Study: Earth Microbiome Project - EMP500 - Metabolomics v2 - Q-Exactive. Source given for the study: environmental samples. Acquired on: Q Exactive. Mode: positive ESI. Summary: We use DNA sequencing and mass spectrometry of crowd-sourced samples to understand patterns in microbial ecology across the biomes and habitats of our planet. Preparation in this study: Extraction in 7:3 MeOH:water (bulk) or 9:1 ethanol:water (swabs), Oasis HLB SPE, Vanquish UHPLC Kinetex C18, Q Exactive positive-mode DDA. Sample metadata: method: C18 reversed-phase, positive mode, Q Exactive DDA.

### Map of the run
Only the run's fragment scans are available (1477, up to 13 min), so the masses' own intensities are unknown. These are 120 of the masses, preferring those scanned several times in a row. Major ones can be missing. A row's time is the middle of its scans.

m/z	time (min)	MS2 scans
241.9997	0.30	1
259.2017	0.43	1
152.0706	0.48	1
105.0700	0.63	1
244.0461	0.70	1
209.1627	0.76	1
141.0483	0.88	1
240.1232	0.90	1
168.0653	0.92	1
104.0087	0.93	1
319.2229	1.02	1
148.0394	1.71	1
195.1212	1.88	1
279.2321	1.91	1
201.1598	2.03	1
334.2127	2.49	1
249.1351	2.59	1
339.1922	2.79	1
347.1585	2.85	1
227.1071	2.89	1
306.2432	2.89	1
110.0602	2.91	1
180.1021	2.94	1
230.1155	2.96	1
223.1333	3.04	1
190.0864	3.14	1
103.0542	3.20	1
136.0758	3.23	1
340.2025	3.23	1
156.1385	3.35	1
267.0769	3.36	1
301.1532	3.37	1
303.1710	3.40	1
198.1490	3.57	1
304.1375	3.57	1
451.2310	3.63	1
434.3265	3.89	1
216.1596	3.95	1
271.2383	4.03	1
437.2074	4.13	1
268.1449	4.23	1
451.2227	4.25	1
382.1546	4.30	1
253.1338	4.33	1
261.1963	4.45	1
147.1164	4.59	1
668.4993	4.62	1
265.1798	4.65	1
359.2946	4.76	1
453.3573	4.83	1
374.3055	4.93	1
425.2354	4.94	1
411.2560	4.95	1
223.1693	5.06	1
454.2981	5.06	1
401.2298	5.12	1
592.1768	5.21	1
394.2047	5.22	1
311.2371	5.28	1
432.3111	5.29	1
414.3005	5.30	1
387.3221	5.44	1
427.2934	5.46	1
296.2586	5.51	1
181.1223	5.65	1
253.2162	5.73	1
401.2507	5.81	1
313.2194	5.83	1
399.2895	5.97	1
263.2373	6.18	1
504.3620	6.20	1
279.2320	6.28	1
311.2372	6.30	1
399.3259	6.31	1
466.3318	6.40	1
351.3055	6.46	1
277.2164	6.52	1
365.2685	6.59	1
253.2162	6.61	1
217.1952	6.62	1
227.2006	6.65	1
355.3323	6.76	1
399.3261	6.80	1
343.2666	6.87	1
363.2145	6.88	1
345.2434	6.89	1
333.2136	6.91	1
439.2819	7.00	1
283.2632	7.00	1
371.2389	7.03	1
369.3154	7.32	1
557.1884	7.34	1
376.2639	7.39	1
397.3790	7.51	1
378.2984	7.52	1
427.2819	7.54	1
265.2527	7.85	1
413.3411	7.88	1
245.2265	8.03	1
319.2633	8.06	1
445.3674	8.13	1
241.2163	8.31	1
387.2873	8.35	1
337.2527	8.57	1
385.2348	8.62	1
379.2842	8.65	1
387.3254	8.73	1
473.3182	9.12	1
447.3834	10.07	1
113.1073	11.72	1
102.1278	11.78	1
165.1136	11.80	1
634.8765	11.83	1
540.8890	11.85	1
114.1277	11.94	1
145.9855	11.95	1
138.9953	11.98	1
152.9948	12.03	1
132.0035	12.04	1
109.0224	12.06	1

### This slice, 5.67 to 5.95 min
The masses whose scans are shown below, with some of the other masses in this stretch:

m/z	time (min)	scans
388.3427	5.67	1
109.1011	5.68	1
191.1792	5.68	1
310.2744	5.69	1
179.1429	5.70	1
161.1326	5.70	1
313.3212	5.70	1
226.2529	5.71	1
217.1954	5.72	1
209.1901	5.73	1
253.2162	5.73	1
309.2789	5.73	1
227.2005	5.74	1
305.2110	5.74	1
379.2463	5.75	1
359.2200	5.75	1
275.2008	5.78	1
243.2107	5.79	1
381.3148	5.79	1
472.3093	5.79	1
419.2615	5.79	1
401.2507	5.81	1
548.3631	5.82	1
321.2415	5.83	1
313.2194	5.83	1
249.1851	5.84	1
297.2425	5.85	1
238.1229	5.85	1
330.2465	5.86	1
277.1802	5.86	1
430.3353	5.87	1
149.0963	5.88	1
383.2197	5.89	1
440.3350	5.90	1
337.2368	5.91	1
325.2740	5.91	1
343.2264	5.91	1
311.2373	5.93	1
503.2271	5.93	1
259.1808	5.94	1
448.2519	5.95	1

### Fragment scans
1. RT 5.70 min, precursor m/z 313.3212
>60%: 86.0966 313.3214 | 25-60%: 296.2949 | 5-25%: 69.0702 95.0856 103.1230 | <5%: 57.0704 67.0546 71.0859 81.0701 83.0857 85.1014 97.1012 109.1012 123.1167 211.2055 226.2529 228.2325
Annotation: [M+H]+ of C19H40N2O; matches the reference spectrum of CCCCCCCCCCCCCC(=O)NCCCCCN. Branching and double-bond position are not determined by this spectrum.
Peak assignments:
m/z 313.3214 C19H41N2O+ precursor
m/z 296.2949 C19H38NO+ (NH3 lost)
m/z 228.2325 C14H30NO+ (C5H11N lost)
m/z 211.2055 C14H27O+
m/z 109.1012 C8H13+
m/z 103.1230 C5H15N2+
m/z 95.0856 C7H11+
m/z 86.0966 C5H12N+
m/z 85.1014 C6H13+
m/z 81.0701 C6H9+
m/z 71.0859 C5H11+
m/z 69.0702 C5H9+
m/z 57.0704 C4H9+

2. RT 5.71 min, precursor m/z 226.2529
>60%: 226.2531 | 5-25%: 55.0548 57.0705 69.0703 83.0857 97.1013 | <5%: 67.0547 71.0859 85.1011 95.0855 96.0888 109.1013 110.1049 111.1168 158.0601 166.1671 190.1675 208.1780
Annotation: The ion is C15H32N+. Confidence 1.00.
Peak assignments:
m/z 226.2531 C15H32N+ precursor
m/z 111.1168 C8H15+
m/z 109.1013 C8H13+
m/z 97.1013 C7H13+
m/z 95.0855 C7H11+
m/z 85.1011 C6H13+
m/z 83.0857 C6H11+
m/z 71.0859 C5H11+
m/z 69.0703 C5H9+
m/z 67.0547 C5H7+
m/z 57.0705 C4H9+
m/z 55.0548 C4H7+

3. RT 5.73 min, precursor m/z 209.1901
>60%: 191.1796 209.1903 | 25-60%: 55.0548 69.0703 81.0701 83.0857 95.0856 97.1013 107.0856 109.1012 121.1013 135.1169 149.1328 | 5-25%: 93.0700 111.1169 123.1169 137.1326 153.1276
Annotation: The ion is C14H25O+. Confidence 1.00.
Peak assignments:
m/z 209.1903 C14H25O+ precursor
m/z 191.1796 C14H23+ (H2O lost)
m/z 153.1276 C10H17O+ (C4H8 lost)
m/z 149.1328 C11H17+ (C3H8O lost)
m/z 137.1326 C10H17+ (C4H8O lost)
m/z 123.1169 C9H15+ (C5H10O lost)
m/z 111.1169 C8H15+ (C6H10O lost)
m/z 109.1012 C8H13+
m/z 107.0856 C8H11+
m/z 97.1013 C7H13+
m/z 95.0856 C7H11+
m/z 93.0700 C7H9+
m/z 83.0857 C6H11+
m/z 81.0701 C6H9+
m/z 69.0703 C5H9+
m/z 55.0548 C4H7+

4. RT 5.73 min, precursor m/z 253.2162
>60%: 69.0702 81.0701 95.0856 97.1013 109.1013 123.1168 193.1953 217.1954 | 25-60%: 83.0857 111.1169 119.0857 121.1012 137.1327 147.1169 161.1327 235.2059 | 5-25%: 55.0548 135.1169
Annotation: The ion is C16H29O2+. Confidence 1.00.
Peak assignments:
m/z 235.2059 C16H27O+ (H2O lost)
m/z 217.1954 C16H25+ (2 H2O lost)
m/z 193.1953 C14H25+ (C2H4O2 lost)
m/z 137.1327 C10H17+
m/z 123.1168 C9H15+
m/z 119.0857 C9H11+
m/z 111.1169 C8H15+
m/z 109.1013 C8H13+
m/z 97.1013 C7H13+
m/z 95.0856 C7H11+
m/z 83.0857 C6H11+
m/z 81.0701 C6H9+
m/z 69.0702 C5H9+
m/z 55.0548 C4H7+

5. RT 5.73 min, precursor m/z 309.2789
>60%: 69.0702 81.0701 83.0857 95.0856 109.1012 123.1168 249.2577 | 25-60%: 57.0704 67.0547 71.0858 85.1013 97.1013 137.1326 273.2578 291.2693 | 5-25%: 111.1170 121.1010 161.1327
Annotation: The ion is C20H37O2+. Confidence 1.00.
Peak assignments:
m/z 291.2693 C20H35O+ (H2O lost)
m/z 273.2578 C20H33+ (2 H2O lost)
m/z 249.2577 C18H33+ (C2H4O2 lost)
m/z 161.1327 C12H17+
m/z 137.1326 C10H17+
m/z 123.1168 C9H15+
m/z 111.1170 C8H15+
m/z 109.1012 C8H13+
m/z 97.1013 C7H13+
m/z 95.0856 C7H11+
m/z 85.1013 C6H13+
m/z 83.0857 C6H11+
m/z 81.0701 C6H9+
m/z 71.0858 C5H11+
m/z 69.0702 C5H9+
m/z 67.0547 C5H7+
m/z 57.0704 C4H9+

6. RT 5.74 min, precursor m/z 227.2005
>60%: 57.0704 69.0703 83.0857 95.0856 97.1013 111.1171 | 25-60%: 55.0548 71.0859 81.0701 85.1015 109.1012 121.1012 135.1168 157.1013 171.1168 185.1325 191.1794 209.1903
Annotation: The ion is C14H27O2+. Confidence 1.00.
Peak assignments:
m/z 209.1903 C14H25O+ (H2O lost)
m/z 191.1794 C14H23+ (2 H2O lost)
m/z 111.1171 C8H15+
m/z 109.1012 C8H13+
m/z 97.1013 C7H13+
m/z 95.0856 C7H11+
m/z 85.1015 C6H13+
m/z 83.0857 C6H11+
m/z 81.0701 C6H9+
m/z 71.0859 C5H11+
m/z 69.0703 C5H9+
m/z 57.0704 C4H9+
m/z 55.0548 C4H7+

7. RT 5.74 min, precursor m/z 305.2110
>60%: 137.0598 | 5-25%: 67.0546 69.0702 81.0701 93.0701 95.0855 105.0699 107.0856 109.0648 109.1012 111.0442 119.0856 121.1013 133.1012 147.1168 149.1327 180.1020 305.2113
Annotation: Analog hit: FA 18:4;O | [M+H-H2O]+ | delta +30.0106 | +CH2O. That gives C19H29O3+. The link is tentative.
Peak assignments:
m/z 305.2113 C19H29O3+ precursor
m/z 137.0598 C8H9O2+
m/z 119.0856 C9H11+
m/z 109.1012 C8H13+
m/z 109.0648 C7H9O+
m/z 107.0856 C8H11+
m/z 105.0699 C8H9+
m/z 95.0855 C7H11+
m/z 93.0701 C7H9+
m/z 81.0701 C6H9+
m/z 69.0702 C5H9+
m/z 67.0546 C5H7+

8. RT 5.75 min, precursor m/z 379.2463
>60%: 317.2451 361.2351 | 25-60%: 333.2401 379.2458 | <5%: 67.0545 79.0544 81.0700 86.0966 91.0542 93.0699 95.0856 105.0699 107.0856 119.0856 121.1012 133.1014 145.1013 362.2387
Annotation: Ion C20H36NaO5+, likely [M+Na]+ of C20H36O5; structure open. Confidence 0.84.
Peak assignments:
m/z 379.2458 C20H36NaO5+ precursor
m/z 361.2351 C20H34NaO4+ (H2O lost)
m/z 333.2401 C19H34NaO3+ (CH2O2 lost)
m/z 317.2451 C19H34NaO2+ (CH2O3 lost)
m/z 81.0700 C6H9+

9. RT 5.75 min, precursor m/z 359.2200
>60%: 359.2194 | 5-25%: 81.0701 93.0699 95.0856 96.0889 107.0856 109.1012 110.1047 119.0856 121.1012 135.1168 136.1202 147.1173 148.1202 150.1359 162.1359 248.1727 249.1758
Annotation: Tentative composition C20H32NaO4+. A better scan would help confirm this.

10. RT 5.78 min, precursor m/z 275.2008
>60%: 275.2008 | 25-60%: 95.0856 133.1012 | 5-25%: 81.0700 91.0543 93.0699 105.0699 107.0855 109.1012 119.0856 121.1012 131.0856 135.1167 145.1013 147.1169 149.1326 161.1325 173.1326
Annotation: The ion is C18H27O2+. Confidence 1.00. Class: Fatty Acyls.
Peak assignments:
m/z 275.2008 C18H27O2+ precursor
m/z 173.1326 C13H17+
m/z 161.1325 C12H17+
m/z 149.1326 C11H17+
m/z 145.1013 C11H13+
m/z 131.0856 C10H11+
m/z 119.0856 C9H11+
m/z 109.1012 C8H13+
m/z 107.0855 C8H11+
m/z 105.0699 C8H9+
m/z 95.0856 C7H11+
m/z 93.0699 C7H9+
m/z 91.0543 C7H7+
m/z 81.0700 C6H9+

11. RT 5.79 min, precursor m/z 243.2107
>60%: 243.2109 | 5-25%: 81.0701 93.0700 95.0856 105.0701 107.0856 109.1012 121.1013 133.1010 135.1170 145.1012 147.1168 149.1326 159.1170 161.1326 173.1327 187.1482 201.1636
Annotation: The ion is C18H27+. Confidence 1.00.
Peak assignments:
m/z 243.2109 C18H27+ precursor
m/z 201.1636 C15H21+ (C3H6 lost)
m/z 187.1482 C14H19+ (C4H8 lost)
m/z 173.1327 C13H17+ (C5H10 lost)
m/z 161.1326 C12H17+ (C6H10 lost)
m/z 159.1170 C12H15+ (C6H12 lost)
m/z 149.1326 C11H17+ (C7H10 lost)
m/z 145.1012 C11H13+ (C7H14 lost)
m/z 109.1012 C8H13+
m/z 107.0856 C8H11+
m/z 105.0701 C8H9+
m/z 95.0856 C7H11+
m/z 93.0700 C7H9+
m/z 81.0701 C6H9+

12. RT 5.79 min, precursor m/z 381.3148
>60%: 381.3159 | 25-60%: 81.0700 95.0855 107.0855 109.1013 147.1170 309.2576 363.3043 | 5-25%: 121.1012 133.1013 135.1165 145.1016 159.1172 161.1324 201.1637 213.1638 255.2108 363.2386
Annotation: Tentative composition C27H41O+. Confidence 0.84.
Candidates, with the chance of each:
Secalciferol, C=C1CCC(O)CC1=CC=C1CCCC2(C)C1CCC2C(C)CCC(O)C(C)(C)O as [M+H-2H2O]+ 0.07
C=C(C)C=CCC(C)C1CCC2C3CC=C4CC(O)CCC4(C)C3=CCC12C as [M+H]+ 0.03
none of these 0.90
Peak assignments:
m/z 381.3159 C27H41O+ precursor
m/z 363.3043 C27H39+ (H2O lost)
m/z 309.2576 C23H33+ (C4H8O lost)
m/z 255.2108 C19H27+
m/z 213.1638 C16H21+
m/z 201.1637 C15H21+
m/z 161.1324 C12H17+
m/z 159.1172 C12H15+
m/z 145.1016 C11H13+
m/z 109.1013 C8H13+
m/z 107.0855 C8H11+
m/z 95.0855 C7H11+
m/z 81.0700 C6H9+

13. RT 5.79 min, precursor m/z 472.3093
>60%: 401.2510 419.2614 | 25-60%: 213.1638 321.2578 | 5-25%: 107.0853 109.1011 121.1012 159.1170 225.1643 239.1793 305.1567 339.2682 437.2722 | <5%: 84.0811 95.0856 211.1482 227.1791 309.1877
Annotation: Ion C25H46NO5S+, likely [M+NH4]+ of C25H42O5S; structure open. Confidence 0.91.
Peak assignments:
m/z 437.2722 C25H41O4S+ (H2O + NH3 lost)
m/z 419.2614 C25H39O3S+ (2 H2O + NH3 lost)
m/z 401.2510 C25H37O2S+
m/z 339.2682 C24H35O+
m/z 321.2578 C24H33+
m/z 239.1793 C18H23+
m/z 225.1643 C17H21+
m/z 213.1638 C16H21+
m/z 159.1170 C12H15+
m/z 109.1011 C8H13+
m/z 107.0853 C8H11+

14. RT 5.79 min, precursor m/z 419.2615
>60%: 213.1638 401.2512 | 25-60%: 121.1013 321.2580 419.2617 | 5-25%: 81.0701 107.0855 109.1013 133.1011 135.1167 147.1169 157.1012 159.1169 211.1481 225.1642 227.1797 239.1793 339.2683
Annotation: Appears at about the same time as scan 13, and together they fit one molecule, C25H42O5S, as [M+NH4]+ there and [M+H-2H2O]+ here. That would make the ion C25H39O3S+.
Peak assignments:
m/z 419.2617 C25H39O3S+ precursor
m/z 401.2512 C25H37O2S+ (H2O lost)
m/z 339.2683 C24H35O+ (CH4O2S lost)
m/z 321.2580 C24H33+
m/z 239.1793 C18H23+
m/z 227.1797 C17H23+
m/z 225.1642 C17H21+
m/z 213.1638 C16H21+
m/z 211.1481 C16H19+
m/z 159.1169 C12H15+
m/z 157.1012 C12H13+
m/z 109.1013 C8H13+
m/z 107.0855 C8H11+
m/z 81.0701 C6H9+

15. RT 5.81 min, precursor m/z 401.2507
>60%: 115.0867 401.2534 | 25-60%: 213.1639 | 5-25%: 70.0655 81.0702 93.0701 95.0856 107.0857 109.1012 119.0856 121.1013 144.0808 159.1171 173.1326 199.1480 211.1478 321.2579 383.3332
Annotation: Ranked ion formulas (unconfirmed): C17H33N6O5+ 0.28. Low-mass fragments fit 173.1326 C13H17+, 159.1171 C12H15+, 144.0808 C10H10N+, 119.0856 C9H11+, 115.0867 C5H11N2O+, 109.1012 C8H13+, 107.0857 C8H11+, 95.0856 C7H11+, 93.0701 C7H9+, 81.0702 C6H9+, 70.0655 C4H8N+. Possible markers: 70.0655 (proline immonium).

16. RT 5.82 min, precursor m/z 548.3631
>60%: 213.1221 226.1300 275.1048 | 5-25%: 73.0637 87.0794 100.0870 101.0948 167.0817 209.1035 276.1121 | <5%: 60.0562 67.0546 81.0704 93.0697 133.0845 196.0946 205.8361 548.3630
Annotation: Low-mass fragments fit 167.0817 C8H11N2O2+, 100.0870 C4H10N3+.

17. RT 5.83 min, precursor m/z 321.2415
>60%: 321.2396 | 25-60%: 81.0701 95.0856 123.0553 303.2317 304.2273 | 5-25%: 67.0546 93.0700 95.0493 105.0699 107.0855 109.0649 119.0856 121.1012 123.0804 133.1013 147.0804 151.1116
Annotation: Precursor loses H2O to 303.2317. Low-mass fragments fit 151.1116 C10H15O+, 123.0804 C8H11O+, 119.0856 C9H11+, 109.0649 C7H9O+, 107.0855 C8H11+, 105.0699 C8H9+, 95.0856 C7H11+, 95.0493 C6H7O+, 93.0700 C7H9+, 81.0701 C6H9+, 67.0546 C5H7+.

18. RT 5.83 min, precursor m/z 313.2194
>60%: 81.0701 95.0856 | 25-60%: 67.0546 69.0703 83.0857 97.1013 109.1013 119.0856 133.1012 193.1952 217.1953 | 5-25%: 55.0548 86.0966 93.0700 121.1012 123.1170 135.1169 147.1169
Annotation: Low-mass fragments fit 123.1170 C9H15+, 109.1013 C8H13+, 97.1013 C7H13+, 95.0856 C7H11+, 93.0700 C7H9+, 86.0966 C5H12N+, 83.0857 C6H11+, 81.0701 C6H9+, 69.0703 C5H9+, 67.0546 C5H7+, 55.0548 C4H7+. Possible markers: 86.0966 (leucine or isoleucine immonium).

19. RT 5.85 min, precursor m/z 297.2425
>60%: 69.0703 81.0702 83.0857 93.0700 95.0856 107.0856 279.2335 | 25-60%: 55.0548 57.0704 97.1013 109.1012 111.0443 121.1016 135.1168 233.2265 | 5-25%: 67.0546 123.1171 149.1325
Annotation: The ion is C18H33O3+. Confidence 1.00.
Peak assignments:
m/z 233.2265 C17H29+ (CH2O2 + H2O lost)
m/z 149.1325 C11H17+
m/z 123.1171 C9H15+
m/z 111.0443 C6H7O2+
m/z 109.1012 C8H13+
m/z 107.0856 C8H11+
m/z 97.1013 C7H13+
m/z 95.0856 C7H11+
m/z 93.0700 C7H9+
m/z 83.0857 C6H11+
m/z 81.0702 C6H9+
m/z 69.0703 C5H9+
m/z 67.0546 C5H7+
m/z 57.0704 C4H9+
m/z 55.0548 C4H7+

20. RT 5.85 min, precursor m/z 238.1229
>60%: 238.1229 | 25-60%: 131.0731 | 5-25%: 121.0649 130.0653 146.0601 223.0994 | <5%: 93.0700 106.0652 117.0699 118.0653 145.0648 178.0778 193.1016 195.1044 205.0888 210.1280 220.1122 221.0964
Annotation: Ion C16H16NO+, likely [M+H]+ of C16H15NO; structure open. Confidence 0.84.
Peak assignments:
m/z 238.1229 C16H16NO+ precursor
m/z 223.0994 C15H13NO+•
m/z 221.0964 C16H13O+ (NH3 lost)
m/z 220.1122 C16H14N+ (H2O lost)
m/z 210.1280 C15H16N+ (CO lost)
m/z 193.1016 C15H13+ (CH3NO lost)
m/z 146.0601 C9H8NO+ (C7H8 lost)
m/z 145.0648 C10H9O+ (C6H7N lost)
m/z 131.0731 C9H9N+•
m/z 130.0653 C9H8N+
m/z 121.0649 C8H9O+
m/z 118.0653 C8H8N+
m/z 106.0652 C7H8N+

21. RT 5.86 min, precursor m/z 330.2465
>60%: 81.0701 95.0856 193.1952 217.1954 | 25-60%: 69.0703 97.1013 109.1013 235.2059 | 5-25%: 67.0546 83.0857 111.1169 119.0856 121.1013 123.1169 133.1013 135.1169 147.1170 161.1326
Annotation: C18H36NO2S+ fits the precursor's mass; [M+H]+ of C18H35NO2S. Structure not assigned.
Peak assignments:
m/z 235.2059 C16H27O+
m/z 217.1954 C16H25+
m/z 193.1952 C14H25+
m/z 161.1326 C12H17+
m/z 123.1169 C9H15+
m/z 119.0856 C9H11+
m/z 111.1169 C8H15+
m/z 109.1013 C8H13+
m/z 97.1013 C7H13+
m/z 95.0856 C7H11+
m/z 83.0857 C6H11+
m/z 81.0701 C6H9+
m/z 69.0703 C5H9+
m/z 67.0546 C5H7+

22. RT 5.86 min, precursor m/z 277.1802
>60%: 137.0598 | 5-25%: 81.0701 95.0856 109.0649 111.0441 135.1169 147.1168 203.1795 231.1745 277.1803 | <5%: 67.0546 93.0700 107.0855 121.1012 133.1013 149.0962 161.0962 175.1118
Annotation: The ion is C17H25O3+. Confidence 1.00.
Peak assignments:
m/z 277.1803 C17H25O3+ precursor
m/z 231.1745 C16H23O+ (CH2O2 lost)
m/z 203.1795 C15H23+ (C2H2O3 lost)
m/z 175.1118 C12H15O+
m/z 161.0962 C11H13O+
m/z 137.0598 C8H9O2+
m/z 111.0441 C6H7O2+
m/z 109.0649 C7H9O+
m/z 95.0856 C7H11+
m/z 81.0701 C6H9+

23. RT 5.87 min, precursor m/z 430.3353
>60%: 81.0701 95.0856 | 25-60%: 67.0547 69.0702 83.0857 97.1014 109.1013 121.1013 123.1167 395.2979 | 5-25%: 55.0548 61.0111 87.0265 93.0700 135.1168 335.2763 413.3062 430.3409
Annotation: Ranked ion formulas (unconfirmed): C24H48NO3S+ 0.85. If right, neutral C24H47NO3S, [M+H]+. Assuming C24H48NO3S+: fragment formulas: 395.2979 C24H43O2S+, 335.2763 C22H39S+, 123.1167 C9H15+, 109.1013 C8H13+, 97.1014 C7H13+, 95.0856 C7H11+, 93.0700 C7H9+, 87.0265 C4H7S+, 83.0857 C6H11+, 81.0701 C6H9+, 69.0702 C5H9+, 67.0547 C5H7+, 61.0111 C2H5S+, 55.0548 C4H7+. Precursor loses H2O + NH3 to 395.2979.

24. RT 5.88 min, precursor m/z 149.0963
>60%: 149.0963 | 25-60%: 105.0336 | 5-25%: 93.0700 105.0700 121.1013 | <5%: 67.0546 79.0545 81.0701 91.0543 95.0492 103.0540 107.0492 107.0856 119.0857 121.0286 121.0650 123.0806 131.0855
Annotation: The ion is C10H13O+. Confidence 1.00.
Peak assignments:
m/z 149.0963 C10H13O+ precursor
m/z 123.0806 C8H11O+ (C2H2 lost)
m/z 107.0856 C8H11+ (C2H2O lost)
m/z 105.0700 C8H9+ (C2H4O lost)
m/z 105.0336 C7H5O+ (C3H8 lost)
m/z 95.0492 C6H7O+ (C4H6 lost)
m/z 93.0700 C7H9+ (C3H4O lost)
m/z 91.0543 C7H7+ (C3H6O lost)
m/z 81.0701 C6H9+ (C4H4O lost)
m/z 79.0545 C6H7+ (C4H6O lost)

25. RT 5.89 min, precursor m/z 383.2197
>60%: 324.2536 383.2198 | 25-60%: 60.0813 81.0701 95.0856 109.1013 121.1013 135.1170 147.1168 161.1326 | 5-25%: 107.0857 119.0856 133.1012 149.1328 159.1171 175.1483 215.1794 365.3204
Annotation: Ion C22H32NaO4+, likely [M+Na]+ of C22H32O4; structure open. A better scan would help confirm this. Confidence 0.75.
Candidates for C22H32O4 [M+Na]+, with the chance of each:
11,17-dihydroxy-6-methylpregn-4-ene-3,20-dione, CC(=O)C1(O)CCC2C3CC(C)C4=CC(=O)CCC4(C)C3C(O)CC21C 0.15
6-beta-hydroxymedroxyprogesterone, CC(=O)C1(O)CCC2C3CC(C)(O)C4=CC(=O)CCC4(C)C3CCC21C 0.04
Resocortol, CCC(=O)C1(O)CCC2C3CCC4=CC(=O)CCC4(C)C3C(O)CC21C 0.03
CC12CC(=O)C3C(CCC4CC(O)CCC43C)C1CCC2C(=O)CC=O 0.03
none of these 0.75
Peak assignments:
m/z 383.2198 C22H32NaO4+ precursor
m/z 215.1794 C16H23+
m/z 175.1483 C13H19+
m/z 161.1326 C12H17+
m/z 159.1171 C12H15+
m/z 149.1328 C11H17+
m/z 119.0856 C9H11+
m/z 109.1013 C8H13+
m/z 107.0857 C8H11+
m/z 95.0856 C7H11+
m/z 81.0701 C6H9+

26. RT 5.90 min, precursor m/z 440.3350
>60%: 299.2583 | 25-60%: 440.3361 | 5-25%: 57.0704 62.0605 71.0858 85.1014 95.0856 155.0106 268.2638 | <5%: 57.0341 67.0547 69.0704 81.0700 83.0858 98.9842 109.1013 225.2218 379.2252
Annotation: Tentative composition C23H47NNaO5+. Another ion of the same compound would help confirm this. Confidence 0.54.
Peak assignments:
m/z 440.3361 C23H47NNaO5+ precursor
m/z 299.2583 C18H35O3+
m/z 268.2638 C17H34NO+
m/z 95.0856 C7H11+
m/z 85.1014 C6H13+
m/z 71.0858 C5H11+
m/z 62.0605 C2H8NO+
m/z 57.0704 C4H9+

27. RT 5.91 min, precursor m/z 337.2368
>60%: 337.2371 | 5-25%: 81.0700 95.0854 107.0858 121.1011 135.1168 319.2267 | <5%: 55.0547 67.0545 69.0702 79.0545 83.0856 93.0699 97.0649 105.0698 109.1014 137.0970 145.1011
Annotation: The ion is C20H33O4+. Confidence 1.00.
Peak assignments:
m/z 337.2371 C20H33O4+ precursor
m/z 319.2267 C20H31O3+ (H2O lost)
m/z 145.1011 C11H13+
m/z 137.0970 C9H13O+
m/z 109.1014 C8H13+
m/z 107.0858 C8H11+
m/z 105.0698 C8H9+
m/z 97.0649 C6H9O+
m/z 95.0854 C7H11+
m/z 93.0699 C7H9+
m/z 83.0856 C6H11+
m/z 81.0700 C6H9+
m/z 79.0545 C6H7+
m/z 69.0702 C5H9+
m/z 67.0545 C5H7+
m/z 55.0547 C4H7+

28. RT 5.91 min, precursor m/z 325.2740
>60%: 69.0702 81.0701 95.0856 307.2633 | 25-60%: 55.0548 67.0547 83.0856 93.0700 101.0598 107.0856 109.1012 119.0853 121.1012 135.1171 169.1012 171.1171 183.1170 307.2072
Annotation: The ion is C20H37O3+. Confidence 0.97.
Peak assignments:
m/z 307.2633 C20H35O2+ (H2O lost)
m/z 171.1171 C13H15+
m/z 119.0853 C9H11+
m/z 109.1012 C8H13+
m/z 107.0856 C8H11+
m/z 101.0598 C5H9O2+
m/z 95.0856 C7H11+
m/z 93.0700 C7H9+
m/z 83.0856 C6H11+
m/z 81.0701 C6H9+
m/z 69.0702 C5H9+
m/z 67.0547 C5H7+
m/z 55.0548 C4H7+

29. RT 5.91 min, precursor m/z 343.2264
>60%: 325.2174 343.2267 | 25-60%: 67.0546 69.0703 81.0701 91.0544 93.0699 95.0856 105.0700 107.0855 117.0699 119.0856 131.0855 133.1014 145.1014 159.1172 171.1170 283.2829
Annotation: The ion is C22H31O3+. Confidence 1.00.
Peak assignments:
m/z 343.2267 C22H31O3+ precursor
m/z 325.2174 C22H29O2+ (H2O lost)
m/z 171.1170 C13H15+
m/z 159.1172 C12H15+
m/z 145.1014 C11H13+
m/z 131.0855 C10H11+
m/z 119.0856 C9H11+
m/z 117.0699 C9H9+
m/z 107.0855 C8H11+
m/z 105.0700 C8H9+
m/z 95.0856 C7H11+
m/z 93.0699 C7H9+
m/z 91.0544 C7H7+
m/z 81.0701 C6H9+
m/z 69.0703 C5H9+
m/z 67.0546 C5H7+

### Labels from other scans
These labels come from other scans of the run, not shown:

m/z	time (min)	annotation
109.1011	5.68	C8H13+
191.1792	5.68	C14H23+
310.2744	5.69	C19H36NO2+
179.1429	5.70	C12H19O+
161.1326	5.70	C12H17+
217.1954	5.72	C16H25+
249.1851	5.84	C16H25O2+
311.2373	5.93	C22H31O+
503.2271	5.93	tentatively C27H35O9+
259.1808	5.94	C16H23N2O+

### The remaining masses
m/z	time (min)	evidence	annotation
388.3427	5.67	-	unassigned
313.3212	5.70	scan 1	putatively CCCCCCCCCCCCCC(=O)NCCCCCN or an isomer, C19H40N2O [M+H]+
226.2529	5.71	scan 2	C15H32N+
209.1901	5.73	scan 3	C14H25O+
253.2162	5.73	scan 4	C16H29O2+
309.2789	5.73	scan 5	C20H37O2+
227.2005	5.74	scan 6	C14H27O2+
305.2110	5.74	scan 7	C19H29O3+
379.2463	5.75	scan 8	probably C20H36O5 [M+Na]+
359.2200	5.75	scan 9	tentatively C20H32NaO4+
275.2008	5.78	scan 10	C18H27O2+
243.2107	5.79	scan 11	C18H27+
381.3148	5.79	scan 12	tentatively C27H41O+
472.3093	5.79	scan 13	probably C25H42O5S [M+NH4]+
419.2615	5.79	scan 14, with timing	probably [M+H-2H2O]+ of the molecule that gives 472.3093 (C25H42O5S)
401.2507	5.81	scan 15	unassigned
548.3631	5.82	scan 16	unassigned
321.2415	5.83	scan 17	unassigned
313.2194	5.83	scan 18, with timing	probably [M+H-NH3]+ of the molecule that gives 330.2465 (C18H35NO2S)
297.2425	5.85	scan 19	C18H33O3+
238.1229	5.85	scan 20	probably C16H15NO [M+H]+
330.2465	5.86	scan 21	probably C18H35NO2S [M+H]+
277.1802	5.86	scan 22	C17H25O3+
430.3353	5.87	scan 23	unassigned
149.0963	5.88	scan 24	C10H13O+
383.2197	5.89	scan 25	probably C22H32O4 [M+Na]+
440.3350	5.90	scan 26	tentatively C23H47NNaO5+
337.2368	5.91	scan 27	C20H33O4+
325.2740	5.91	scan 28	C20H37O3+
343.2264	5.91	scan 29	C22H31O3+
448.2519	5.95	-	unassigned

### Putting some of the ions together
- At 5.79 min, 2 masses probably come from one molecule, C25H42O5S: 472.3093 [M+NH4]+ and 419.2615 [M+H-2H2O]+.
- At 5.86 min, 2 masses probably come from one molecule, C18H35NO2S: 330.2465 [M+H]+ and 313.2194 [M+H-NH3]+.